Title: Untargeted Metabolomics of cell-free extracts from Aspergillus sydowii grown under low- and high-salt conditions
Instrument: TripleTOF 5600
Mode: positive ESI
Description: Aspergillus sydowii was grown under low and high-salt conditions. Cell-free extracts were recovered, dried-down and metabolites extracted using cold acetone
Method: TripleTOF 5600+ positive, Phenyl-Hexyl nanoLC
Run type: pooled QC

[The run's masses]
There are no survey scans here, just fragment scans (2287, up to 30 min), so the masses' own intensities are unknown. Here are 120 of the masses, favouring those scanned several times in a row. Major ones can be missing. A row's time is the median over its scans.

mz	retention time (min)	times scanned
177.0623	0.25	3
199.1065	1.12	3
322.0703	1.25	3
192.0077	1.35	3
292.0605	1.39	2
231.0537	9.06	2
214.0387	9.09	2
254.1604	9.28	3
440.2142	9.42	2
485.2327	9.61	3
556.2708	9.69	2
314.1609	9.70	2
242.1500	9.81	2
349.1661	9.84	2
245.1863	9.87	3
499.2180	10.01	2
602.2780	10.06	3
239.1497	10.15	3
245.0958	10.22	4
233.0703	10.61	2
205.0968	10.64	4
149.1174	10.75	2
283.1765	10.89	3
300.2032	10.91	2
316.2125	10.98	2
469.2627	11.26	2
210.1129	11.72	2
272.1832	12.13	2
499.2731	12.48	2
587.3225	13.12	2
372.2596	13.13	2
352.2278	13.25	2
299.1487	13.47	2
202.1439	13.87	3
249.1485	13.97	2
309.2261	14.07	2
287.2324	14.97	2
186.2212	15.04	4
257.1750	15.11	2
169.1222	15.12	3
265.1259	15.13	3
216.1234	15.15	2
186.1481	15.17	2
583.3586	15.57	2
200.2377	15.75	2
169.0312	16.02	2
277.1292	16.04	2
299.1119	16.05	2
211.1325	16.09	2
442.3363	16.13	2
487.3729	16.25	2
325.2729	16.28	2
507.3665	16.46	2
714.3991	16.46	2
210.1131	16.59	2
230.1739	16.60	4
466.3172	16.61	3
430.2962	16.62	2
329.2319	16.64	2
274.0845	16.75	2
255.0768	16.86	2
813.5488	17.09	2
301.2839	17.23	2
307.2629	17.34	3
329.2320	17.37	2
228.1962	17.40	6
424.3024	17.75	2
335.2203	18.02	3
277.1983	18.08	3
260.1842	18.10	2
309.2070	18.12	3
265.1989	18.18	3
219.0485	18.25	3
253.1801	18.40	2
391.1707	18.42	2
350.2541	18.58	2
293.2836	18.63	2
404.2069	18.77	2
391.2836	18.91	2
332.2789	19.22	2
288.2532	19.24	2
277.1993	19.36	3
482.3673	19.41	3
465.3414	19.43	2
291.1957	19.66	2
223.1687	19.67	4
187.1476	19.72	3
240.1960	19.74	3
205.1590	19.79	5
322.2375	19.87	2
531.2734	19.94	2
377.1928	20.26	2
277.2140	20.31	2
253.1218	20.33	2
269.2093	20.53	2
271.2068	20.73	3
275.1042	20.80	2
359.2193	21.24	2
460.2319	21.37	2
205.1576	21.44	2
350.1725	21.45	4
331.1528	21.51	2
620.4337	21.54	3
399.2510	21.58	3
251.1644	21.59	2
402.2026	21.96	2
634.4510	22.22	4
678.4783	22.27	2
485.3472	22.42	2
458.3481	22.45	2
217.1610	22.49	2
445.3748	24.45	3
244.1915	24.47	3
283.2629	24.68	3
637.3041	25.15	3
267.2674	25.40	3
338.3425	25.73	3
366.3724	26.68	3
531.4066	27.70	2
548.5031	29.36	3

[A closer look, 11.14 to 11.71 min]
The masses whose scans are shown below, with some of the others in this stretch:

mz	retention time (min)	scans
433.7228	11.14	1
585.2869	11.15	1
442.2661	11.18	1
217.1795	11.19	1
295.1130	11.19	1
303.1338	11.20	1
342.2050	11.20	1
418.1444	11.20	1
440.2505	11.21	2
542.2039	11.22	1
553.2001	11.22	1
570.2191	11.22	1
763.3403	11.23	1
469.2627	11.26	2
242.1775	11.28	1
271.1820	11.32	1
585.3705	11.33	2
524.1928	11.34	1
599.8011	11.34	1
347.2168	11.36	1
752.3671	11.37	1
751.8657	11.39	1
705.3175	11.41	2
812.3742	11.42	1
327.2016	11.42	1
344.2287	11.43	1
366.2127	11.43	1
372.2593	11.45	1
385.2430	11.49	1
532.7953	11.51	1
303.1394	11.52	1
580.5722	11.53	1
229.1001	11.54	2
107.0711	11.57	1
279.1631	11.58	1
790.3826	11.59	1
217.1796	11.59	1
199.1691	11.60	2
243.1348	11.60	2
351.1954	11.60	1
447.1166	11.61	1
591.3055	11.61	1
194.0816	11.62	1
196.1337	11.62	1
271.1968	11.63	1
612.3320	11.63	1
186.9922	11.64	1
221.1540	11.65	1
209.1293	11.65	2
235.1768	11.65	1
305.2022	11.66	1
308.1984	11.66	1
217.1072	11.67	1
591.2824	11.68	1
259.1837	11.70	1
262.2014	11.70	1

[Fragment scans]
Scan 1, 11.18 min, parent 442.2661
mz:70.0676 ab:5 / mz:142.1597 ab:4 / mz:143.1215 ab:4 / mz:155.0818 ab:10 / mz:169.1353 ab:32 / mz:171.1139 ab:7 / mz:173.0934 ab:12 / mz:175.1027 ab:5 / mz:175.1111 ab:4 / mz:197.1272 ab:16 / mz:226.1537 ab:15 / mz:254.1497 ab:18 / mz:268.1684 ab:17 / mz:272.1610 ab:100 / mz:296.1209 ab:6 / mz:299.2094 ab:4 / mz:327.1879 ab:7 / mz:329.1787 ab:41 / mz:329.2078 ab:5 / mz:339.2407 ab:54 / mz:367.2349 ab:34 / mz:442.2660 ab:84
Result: [M+H]+ of C20H35N5O6; a weak lead is CCC(C)C(N)C(=O)N1CCCC1C(=O)NCC(=O)NC(C(=O)NCC(=O)O)C(C)C or something close to it. Estimated probability 0.50.
Annotated peaks: 442.2660: C20H36N5O6+ (precursor); 367.2349: C18H31N4O4+ (C2H5NO2 lost); 339.2407: C17H31N4O3+; 329.2078: C16H29N2O5+; 299.2094: C14H27N4O3+; 272.1610: C12H22N3O4+; 254.1497: C12H20N3O3+; 173.0934: C7H13N2O3+; 171.1139: C8H15N2O2+; 169.1353: C9H17N2O+; 155.0818: C7H11N2O2+

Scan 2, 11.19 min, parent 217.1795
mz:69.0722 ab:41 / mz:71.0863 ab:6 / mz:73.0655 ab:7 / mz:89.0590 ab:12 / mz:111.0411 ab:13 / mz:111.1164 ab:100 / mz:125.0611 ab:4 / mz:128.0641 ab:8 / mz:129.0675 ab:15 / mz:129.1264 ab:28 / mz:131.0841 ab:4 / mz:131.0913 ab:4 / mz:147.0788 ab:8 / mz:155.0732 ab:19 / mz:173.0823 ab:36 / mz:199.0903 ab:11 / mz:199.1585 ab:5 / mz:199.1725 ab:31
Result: C12H25O3+; most likely C12H24O3 as [M+H]+. No structure assigned.

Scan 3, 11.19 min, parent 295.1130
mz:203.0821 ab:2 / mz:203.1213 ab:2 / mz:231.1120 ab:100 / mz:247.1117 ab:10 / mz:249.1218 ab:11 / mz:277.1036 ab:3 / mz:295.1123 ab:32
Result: Best ion formula, uncertain: C14H19N2O3S+. Estimated probability 0.55.
Annotated peaks: 295.1123: C14H19N2O3S+ (precursor); 249.1218: C13H17N2O3+ (CH2S lost); 231.1120: C13H15N2O2+ (CH4OS lost)

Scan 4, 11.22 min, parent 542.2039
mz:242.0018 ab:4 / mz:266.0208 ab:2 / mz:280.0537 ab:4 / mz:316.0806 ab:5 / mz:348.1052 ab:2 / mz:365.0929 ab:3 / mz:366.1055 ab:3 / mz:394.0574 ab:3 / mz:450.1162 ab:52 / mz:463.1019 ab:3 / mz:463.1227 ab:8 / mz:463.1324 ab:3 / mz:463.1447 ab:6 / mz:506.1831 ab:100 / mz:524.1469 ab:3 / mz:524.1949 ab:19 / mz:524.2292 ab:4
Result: Precursor loses H2O to 524.1949, 2 H2O to 506.1831. No formula scored well. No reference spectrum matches.

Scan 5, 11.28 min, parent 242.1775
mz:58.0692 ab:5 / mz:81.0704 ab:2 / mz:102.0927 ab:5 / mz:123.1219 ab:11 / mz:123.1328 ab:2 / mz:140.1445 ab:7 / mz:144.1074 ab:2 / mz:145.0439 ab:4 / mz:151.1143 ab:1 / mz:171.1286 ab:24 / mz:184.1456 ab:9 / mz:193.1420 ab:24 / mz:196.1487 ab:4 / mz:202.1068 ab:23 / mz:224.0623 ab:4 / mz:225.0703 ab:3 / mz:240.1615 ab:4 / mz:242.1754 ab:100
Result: Small ions: 140.1445 C9H18N+, 81.0704 C6H9+. No formula scored well. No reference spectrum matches.

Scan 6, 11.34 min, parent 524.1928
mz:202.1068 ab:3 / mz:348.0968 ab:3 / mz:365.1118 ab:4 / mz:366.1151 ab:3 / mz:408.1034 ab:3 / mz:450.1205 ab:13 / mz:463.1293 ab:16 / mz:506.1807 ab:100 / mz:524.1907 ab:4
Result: Precursor loses H2O to 506.1807. Ranked ion formulas (unconfirmed): C21H35NO12P+ 0.15. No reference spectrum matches.

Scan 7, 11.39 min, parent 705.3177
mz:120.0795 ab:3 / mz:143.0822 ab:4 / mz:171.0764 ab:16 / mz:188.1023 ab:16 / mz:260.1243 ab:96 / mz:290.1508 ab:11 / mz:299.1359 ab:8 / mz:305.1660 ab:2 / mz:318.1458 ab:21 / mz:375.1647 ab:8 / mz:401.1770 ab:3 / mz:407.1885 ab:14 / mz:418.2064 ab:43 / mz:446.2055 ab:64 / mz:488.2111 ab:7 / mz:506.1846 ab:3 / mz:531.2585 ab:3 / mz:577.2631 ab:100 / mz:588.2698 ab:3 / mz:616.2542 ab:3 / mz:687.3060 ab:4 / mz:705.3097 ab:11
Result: Ranked ion formulas (unconfirmed): C30H49N4O15+ 0.19; C42H45N2O8+ 0.13. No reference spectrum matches.

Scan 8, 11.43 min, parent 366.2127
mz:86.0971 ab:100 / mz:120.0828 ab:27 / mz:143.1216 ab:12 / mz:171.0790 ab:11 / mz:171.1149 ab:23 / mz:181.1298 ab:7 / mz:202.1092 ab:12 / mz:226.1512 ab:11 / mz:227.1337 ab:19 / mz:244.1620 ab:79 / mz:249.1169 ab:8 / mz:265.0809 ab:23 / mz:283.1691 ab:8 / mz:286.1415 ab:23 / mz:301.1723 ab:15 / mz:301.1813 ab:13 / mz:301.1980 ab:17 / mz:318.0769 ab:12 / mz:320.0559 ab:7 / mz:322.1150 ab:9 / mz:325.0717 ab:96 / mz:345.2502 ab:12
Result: Ion formula C14H33NNaO8+; adduct and structure open. This ion alone may not settle the call.

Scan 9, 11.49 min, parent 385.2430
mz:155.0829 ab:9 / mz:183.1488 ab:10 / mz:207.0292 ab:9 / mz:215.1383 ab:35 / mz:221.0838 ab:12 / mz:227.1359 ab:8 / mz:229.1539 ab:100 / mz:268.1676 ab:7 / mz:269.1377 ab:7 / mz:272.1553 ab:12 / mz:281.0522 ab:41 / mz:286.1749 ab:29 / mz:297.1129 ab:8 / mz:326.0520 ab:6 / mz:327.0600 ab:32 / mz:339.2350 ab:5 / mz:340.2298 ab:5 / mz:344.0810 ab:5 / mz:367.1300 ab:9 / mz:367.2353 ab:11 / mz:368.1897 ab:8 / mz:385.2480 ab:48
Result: C18H33N4O5+; most likely C18H32N4O5 as [M+H]+. No structure assigned. A better scan would help confirm this. Estimated probability 0.86.
Annotated peaks: 385.2480: C18H33N4O5+ (precursor); 367.2353: C18H31N4O4+ (H2O lost); 286.1749: C13H24N3O4+ (C5H9NO lost); 269.1377: C14H21O5+; 268.1676: C13H22N3O3+; 229.1539: C11H21N2O3+; 227.1359: C6H19N4O5+; 215.1383: C10H19N2O3+; 183.1488: C10H19N2O+; 155.0829: C7H11N2O2+
Candidates for C18H32N4O5 [M+H]+, with the chance of each: 0.10 CCC(C)C(NC(=O)C1CCCN1C(=O)CNC(=O)C(N)C(C)C)C(=O)O (in silico); 0.05 CC(C)CC(NC(=O)C1CCCN1C(=O)CNC(=O)C(N)C(C)C)C(=O)O (in silico); 0.85 none of these

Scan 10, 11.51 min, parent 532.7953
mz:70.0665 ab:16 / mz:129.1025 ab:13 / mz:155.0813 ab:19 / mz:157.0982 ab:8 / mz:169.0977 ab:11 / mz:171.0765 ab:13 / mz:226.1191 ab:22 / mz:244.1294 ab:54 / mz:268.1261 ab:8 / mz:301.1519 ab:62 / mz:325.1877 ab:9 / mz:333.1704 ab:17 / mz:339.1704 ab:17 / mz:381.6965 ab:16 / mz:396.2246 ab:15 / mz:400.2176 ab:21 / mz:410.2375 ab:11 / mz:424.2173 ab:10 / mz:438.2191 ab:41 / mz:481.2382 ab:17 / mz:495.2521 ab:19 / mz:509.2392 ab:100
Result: Small ions: 70.0665 C4H8N+. Possible markers: 70.0665 (proline immonium). No formula scored well. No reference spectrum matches.

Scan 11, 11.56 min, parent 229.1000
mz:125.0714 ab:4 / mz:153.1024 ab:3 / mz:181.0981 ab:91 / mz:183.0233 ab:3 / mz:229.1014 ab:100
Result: C10H17N2O2S+; most likely C10H16N2O2S as [M+H]+. No structure assigned. Estimated probability 0.97.
Annotated peaks: 229.1014: C10H17N2O2S+ (precursor); 181.0981: C9H13N2O2+ (CH4S lost); 125.0714: C6H9N2O+
Candidates for C10H16N2O2S [M+H]+, with the chance of each: 0.47 cyclo(methionylpropyl), CSCCC1NC(=O)C2CCCN2C1=O; 0.53 none of these

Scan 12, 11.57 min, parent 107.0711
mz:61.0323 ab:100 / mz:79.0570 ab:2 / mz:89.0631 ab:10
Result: Ion formula C4H11O3+; adduct and structure open. A better scan would help confirm this. Some main peaks are unassigned, so the spectrum may be mixed.

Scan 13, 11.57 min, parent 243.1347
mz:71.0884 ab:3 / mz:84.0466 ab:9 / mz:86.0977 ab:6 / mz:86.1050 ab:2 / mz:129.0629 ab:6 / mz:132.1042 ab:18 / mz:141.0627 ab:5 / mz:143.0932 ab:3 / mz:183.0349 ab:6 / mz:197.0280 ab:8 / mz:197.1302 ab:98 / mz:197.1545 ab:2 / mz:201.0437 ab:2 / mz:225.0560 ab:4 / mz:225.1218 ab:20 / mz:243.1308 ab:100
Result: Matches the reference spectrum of PyroglutamylIsoleucine. Formula C11H18N2O4, ion [M+H]+, structure CCC(C)C(NC(=O)C1CCC(=O)N1)C(=O)O. Regioisomers cannot be ruled out by MS2.
Annotated peaks: 197.1302: C10H17N2O2+ (CH2O2 lost); 86.0977: C5H12N+

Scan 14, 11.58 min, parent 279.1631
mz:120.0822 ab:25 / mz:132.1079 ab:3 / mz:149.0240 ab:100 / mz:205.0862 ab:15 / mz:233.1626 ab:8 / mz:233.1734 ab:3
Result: Ranked ion formulas (unconfirmed): C13H27O4S+ 0.13. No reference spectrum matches.

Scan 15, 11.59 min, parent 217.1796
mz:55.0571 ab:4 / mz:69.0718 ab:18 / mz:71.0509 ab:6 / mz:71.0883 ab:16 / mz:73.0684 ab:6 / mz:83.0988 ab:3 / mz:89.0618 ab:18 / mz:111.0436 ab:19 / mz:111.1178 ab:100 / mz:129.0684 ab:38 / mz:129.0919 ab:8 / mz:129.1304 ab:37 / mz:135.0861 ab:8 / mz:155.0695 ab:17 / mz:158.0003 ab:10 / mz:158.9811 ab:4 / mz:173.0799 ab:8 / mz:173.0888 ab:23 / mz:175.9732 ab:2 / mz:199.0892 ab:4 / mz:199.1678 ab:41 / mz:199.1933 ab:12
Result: Ion formula C12H25O3+; adduct and structure open. This ion alone may not settle the call.

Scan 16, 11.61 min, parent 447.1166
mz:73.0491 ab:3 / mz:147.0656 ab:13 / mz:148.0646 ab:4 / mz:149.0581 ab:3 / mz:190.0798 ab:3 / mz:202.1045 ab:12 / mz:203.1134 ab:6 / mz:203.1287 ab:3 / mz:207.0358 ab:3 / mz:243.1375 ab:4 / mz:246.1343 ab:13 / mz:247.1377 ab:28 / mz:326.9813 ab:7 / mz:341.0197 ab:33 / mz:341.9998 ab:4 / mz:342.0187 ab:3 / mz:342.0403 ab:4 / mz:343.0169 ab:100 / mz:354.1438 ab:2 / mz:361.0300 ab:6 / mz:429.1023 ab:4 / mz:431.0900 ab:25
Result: C18H17F2N8O2S+ fits the precursor's mass; [M+H]+ of C18H16F2N8O2S. Structure not assigned.
Annotated peaks: 431.0900: C17H13F2N8O2S+ (CH4 lost); 361.0300: C14H7F2N6O2S+ (C4H10N2 lost); 342.0403: C14H6F2N7S+

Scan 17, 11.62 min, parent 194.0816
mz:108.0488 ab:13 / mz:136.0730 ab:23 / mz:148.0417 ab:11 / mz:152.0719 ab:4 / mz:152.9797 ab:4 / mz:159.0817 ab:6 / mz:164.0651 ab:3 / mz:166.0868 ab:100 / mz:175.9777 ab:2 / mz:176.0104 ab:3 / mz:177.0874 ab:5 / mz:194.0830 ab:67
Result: Best ion formula, uncertain: C10H12NO3+. This ion alone may not settle the call. Estimated probability 0.55.
Annotated peaks: 194.0830: C10H12NO3+ (precursor); 166.0868: C9H12NO2+ (CO lost); 152.0719: C8H10NO2+ (C2H2O lost)

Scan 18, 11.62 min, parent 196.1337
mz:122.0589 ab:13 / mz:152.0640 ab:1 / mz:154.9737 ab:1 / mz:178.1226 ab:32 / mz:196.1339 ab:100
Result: Ion formula C11H18NO2+; adduct and structure open. Estimated probability 0.98.
Annotated peaks: 196.1339: C11H18NO2+ (precursor); 178.1226: C11H16NO+ (H2O lost); 122.0589: C7H8NO+ (C4H10O lost)

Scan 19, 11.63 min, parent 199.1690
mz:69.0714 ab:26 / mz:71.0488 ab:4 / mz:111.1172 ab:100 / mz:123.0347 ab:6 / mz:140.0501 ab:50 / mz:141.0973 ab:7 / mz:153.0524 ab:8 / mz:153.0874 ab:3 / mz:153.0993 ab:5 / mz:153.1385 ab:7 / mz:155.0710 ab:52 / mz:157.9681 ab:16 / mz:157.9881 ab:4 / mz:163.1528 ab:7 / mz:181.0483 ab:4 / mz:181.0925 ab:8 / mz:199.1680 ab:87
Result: Ion formula C12H23O2+; adduct and structure open. Estimated probability 0.96.
Annotated peaks: 199.1680: C12H23O2+ (precursor); 111.1172: C8H15+ (C4H8O2 lost); 69.0714: C5H9+

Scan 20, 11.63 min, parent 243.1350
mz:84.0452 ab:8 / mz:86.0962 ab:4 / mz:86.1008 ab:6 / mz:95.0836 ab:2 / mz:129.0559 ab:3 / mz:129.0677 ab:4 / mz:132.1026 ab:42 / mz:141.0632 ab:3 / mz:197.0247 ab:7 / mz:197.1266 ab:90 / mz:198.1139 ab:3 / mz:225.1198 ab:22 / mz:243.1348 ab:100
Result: Best ion formula, uncertain: C11H19N2O4+. A better scan would help confirm this.

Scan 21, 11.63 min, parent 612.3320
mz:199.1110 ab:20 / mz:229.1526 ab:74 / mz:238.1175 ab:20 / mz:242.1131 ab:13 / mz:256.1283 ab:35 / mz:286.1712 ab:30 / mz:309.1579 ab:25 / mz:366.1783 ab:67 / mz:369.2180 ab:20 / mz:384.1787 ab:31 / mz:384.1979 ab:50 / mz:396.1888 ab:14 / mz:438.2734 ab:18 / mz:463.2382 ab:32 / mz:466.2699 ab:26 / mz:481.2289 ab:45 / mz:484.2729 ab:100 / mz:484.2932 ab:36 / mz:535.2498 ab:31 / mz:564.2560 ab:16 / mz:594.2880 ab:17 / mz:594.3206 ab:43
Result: Precursor loses H2O to 594.3206. No formula scored well. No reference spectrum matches.

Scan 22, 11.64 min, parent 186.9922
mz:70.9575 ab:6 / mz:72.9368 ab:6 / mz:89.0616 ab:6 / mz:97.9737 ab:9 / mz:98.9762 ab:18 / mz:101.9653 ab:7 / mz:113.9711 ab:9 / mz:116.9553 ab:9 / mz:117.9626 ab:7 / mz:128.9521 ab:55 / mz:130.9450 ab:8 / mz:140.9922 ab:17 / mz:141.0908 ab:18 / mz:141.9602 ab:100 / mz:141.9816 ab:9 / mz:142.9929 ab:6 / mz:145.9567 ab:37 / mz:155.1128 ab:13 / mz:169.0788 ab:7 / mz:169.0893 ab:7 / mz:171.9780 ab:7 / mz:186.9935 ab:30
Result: Likely inorganic or metal-containing ion. Estimated probability 0.80.

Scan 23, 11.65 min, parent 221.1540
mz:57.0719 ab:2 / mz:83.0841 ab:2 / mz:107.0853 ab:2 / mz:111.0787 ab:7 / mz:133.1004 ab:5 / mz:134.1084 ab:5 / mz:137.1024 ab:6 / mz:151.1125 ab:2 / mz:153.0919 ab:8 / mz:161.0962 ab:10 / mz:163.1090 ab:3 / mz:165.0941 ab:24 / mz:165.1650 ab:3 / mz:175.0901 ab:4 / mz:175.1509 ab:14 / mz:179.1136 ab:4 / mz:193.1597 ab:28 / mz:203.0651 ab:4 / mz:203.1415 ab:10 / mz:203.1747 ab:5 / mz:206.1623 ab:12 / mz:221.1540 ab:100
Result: Precursor loses CO to 193.1597, C5H8 to 153.0919. Small ions: 165.1650 C12H21+. No formula scored well. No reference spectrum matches.

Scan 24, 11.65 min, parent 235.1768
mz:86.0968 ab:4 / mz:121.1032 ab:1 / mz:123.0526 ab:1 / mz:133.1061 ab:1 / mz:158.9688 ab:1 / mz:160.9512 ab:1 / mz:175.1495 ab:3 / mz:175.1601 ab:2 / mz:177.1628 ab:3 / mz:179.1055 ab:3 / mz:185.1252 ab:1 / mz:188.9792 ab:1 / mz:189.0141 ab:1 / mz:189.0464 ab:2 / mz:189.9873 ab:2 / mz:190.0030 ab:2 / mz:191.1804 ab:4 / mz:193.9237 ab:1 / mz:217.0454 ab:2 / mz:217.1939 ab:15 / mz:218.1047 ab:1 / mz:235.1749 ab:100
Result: Small ions: 86.0968 C5H12N+. Possible markers: 86.0968 (leucine or isoleucine immonium). No formula scored well. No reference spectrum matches.

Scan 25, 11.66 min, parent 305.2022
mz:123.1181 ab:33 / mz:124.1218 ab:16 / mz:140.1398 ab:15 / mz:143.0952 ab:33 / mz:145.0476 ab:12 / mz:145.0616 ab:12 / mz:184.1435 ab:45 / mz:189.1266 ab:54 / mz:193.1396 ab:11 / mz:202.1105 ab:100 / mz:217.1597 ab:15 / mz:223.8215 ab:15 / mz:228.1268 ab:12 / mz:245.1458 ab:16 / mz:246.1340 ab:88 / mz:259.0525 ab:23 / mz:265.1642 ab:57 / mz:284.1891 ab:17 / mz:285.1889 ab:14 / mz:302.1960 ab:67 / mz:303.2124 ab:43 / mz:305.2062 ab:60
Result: Small ions: 123.1181 C9H15+. No formula scored well. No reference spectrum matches.

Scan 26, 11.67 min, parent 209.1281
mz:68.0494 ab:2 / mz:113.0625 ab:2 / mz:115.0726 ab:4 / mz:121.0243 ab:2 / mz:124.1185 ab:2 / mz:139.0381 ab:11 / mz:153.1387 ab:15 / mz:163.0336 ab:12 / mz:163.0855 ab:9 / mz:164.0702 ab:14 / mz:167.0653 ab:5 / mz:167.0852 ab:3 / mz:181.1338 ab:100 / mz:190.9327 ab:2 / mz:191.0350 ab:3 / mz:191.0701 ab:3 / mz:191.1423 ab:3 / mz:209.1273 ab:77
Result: Best ion formula, uncertain: C11H17N2O2+. Estimated probability 0.85.
Annotated peaks: 209.1273: C11H17N2O2+ (precursor); 181.1338: C10H17N2O+ (CO lost); 164.0702: C9H10NO2+ (C2H7N lost); 153.1387: C9H17N2+ (C2O2 lost)

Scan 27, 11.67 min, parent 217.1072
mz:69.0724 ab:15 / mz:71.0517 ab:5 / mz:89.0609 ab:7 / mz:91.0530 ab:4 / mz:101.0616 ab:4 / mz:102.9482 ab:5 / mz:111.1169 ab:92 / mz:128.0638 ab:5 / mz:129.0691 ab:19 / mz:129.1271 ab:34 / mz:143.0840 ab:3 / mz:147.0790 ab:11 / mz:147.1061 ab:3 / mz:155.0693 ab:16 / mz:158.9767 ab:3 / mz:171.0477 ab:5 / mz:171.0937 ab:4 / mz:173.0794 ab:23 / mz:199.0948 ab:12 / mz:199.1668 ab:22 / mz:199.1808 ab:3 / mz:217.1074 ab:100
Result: Best ion formula, uncertain: C10H17O5+. The call may need more than this one scan. Estimated probability 0.62.
Annotated peaks: 217.1074: C10H17O5+ (precursor); 155.0693: C8H11O3+ (C2H6O2 lost); 129.1271: C8H17O+ (C2O4 lost); 111.1169: C8H15+; 101.0616: C5H9O2+; 91.0530: C7H7+; 89.0609: C4H9O2+
Candidates, with the chance of each: 0.17 Lactone G (AA-DEG), O=C1CCCCC(=O)OCCOCCO1 as [M+H]+; 0.05 bis(2-hydroxyethyl) hexanedioate, O=C(CCCCC(=O)OCCO)OCCO as [M+H-H2O]+; 0.78 none of these

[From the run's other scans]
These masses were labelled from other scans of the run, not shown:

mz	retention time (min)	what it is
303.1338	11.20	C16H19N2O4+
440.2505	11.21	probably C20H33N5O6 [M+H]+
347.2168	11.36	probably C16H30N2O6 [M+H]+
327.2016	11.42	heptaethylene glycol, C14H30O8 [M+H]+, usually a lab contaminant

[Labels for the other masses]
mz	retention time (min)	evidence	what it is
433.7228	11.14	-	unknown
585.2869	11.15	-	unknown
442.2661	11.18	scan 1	tentatively CCC(C)C(N)C(=O)N1CCCC1C(=O)NCC(=O)NC(C(=O)NCC(=O)O)C(C)C or an isomer, C20H35N5O6 [M+H]+
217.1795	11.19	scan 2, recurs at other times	probably C12H24O3 [M+H]+ (perhaps background, or a peak's tail)
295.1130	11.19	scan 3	tentatively C14H19N2O3S+
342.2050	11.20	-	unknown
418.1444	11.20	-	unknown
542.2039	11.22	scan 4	unknown
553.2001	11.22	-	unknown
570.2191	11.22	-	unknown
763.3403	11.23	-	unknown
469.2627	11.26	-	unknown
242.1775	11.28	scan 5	unknown
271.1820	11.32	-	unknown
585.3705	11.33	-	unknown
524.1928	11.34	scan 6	unknown
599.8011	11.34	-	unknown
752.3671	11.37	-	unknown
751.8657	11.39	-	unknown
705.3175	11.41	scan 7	unknown
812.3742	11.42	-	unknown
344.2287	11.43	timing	probably [M+NH4]+ of the molecule that gives 327.2016 (heptaethylene glycol), usually a lab contaminant
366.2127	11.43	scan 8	probably C14H33NNaO8+
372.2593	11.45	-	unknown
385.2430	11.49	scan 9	probably C18H32N4O5 [M+H]+
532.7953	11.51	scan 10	unknown
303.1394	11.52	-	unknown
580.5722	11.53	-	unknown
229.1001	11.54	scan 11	probably C10H16N2O2S [M+H]+
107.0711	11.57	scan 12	probably C4H11O3+ (the spectrum may be mixed)
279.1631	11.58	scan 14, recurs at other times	unknown (perhaps background, or a peak's tail)
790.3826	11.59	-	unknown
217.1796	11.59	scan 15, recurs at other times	probably C12H25O3+ (perhaps background, or a peak's tail)
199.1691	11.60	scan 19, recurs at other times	C12H23O2+ (perhaps background, or a peak's tail)
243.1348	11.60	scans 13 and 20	putatively PyroglutamylIsoleucine or an isomer, C11H18N2O4 [M+H]+
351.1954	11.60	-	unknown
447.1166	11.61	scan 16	probably C18H16F2N8O2S [M+H]+
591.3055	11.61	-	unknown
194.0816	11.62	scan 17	tentatively C10H12NO3+
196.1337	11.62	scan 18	C11H18NO2+
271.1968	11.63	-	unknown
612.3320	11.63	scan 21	unknown
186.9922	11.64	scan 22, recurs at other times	probably an inorganic or metal-containing ion (perhaps background, or a peak's tail)
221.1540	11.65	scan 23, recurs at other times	unknown (perhaps background, or a peak's tail)
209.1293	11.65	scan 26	tentatively C11H17N2O2+
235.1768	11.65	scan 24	unknown
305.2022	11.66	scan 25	unknown
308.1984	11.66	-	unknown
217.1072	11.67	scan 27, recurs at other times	tentatively C10H17O5+ (perhaps background, or a peak's tail)
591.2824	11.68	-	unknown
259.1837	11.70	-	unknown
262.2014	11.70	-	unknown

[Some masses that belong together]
- At 11.42 min, 2 masses probably come from one molecule, heptaethylene glycol (C14H30O8), usually a lab contaminant: 327.2016 [M+H]+ and 344.2287 [M+NH4]+.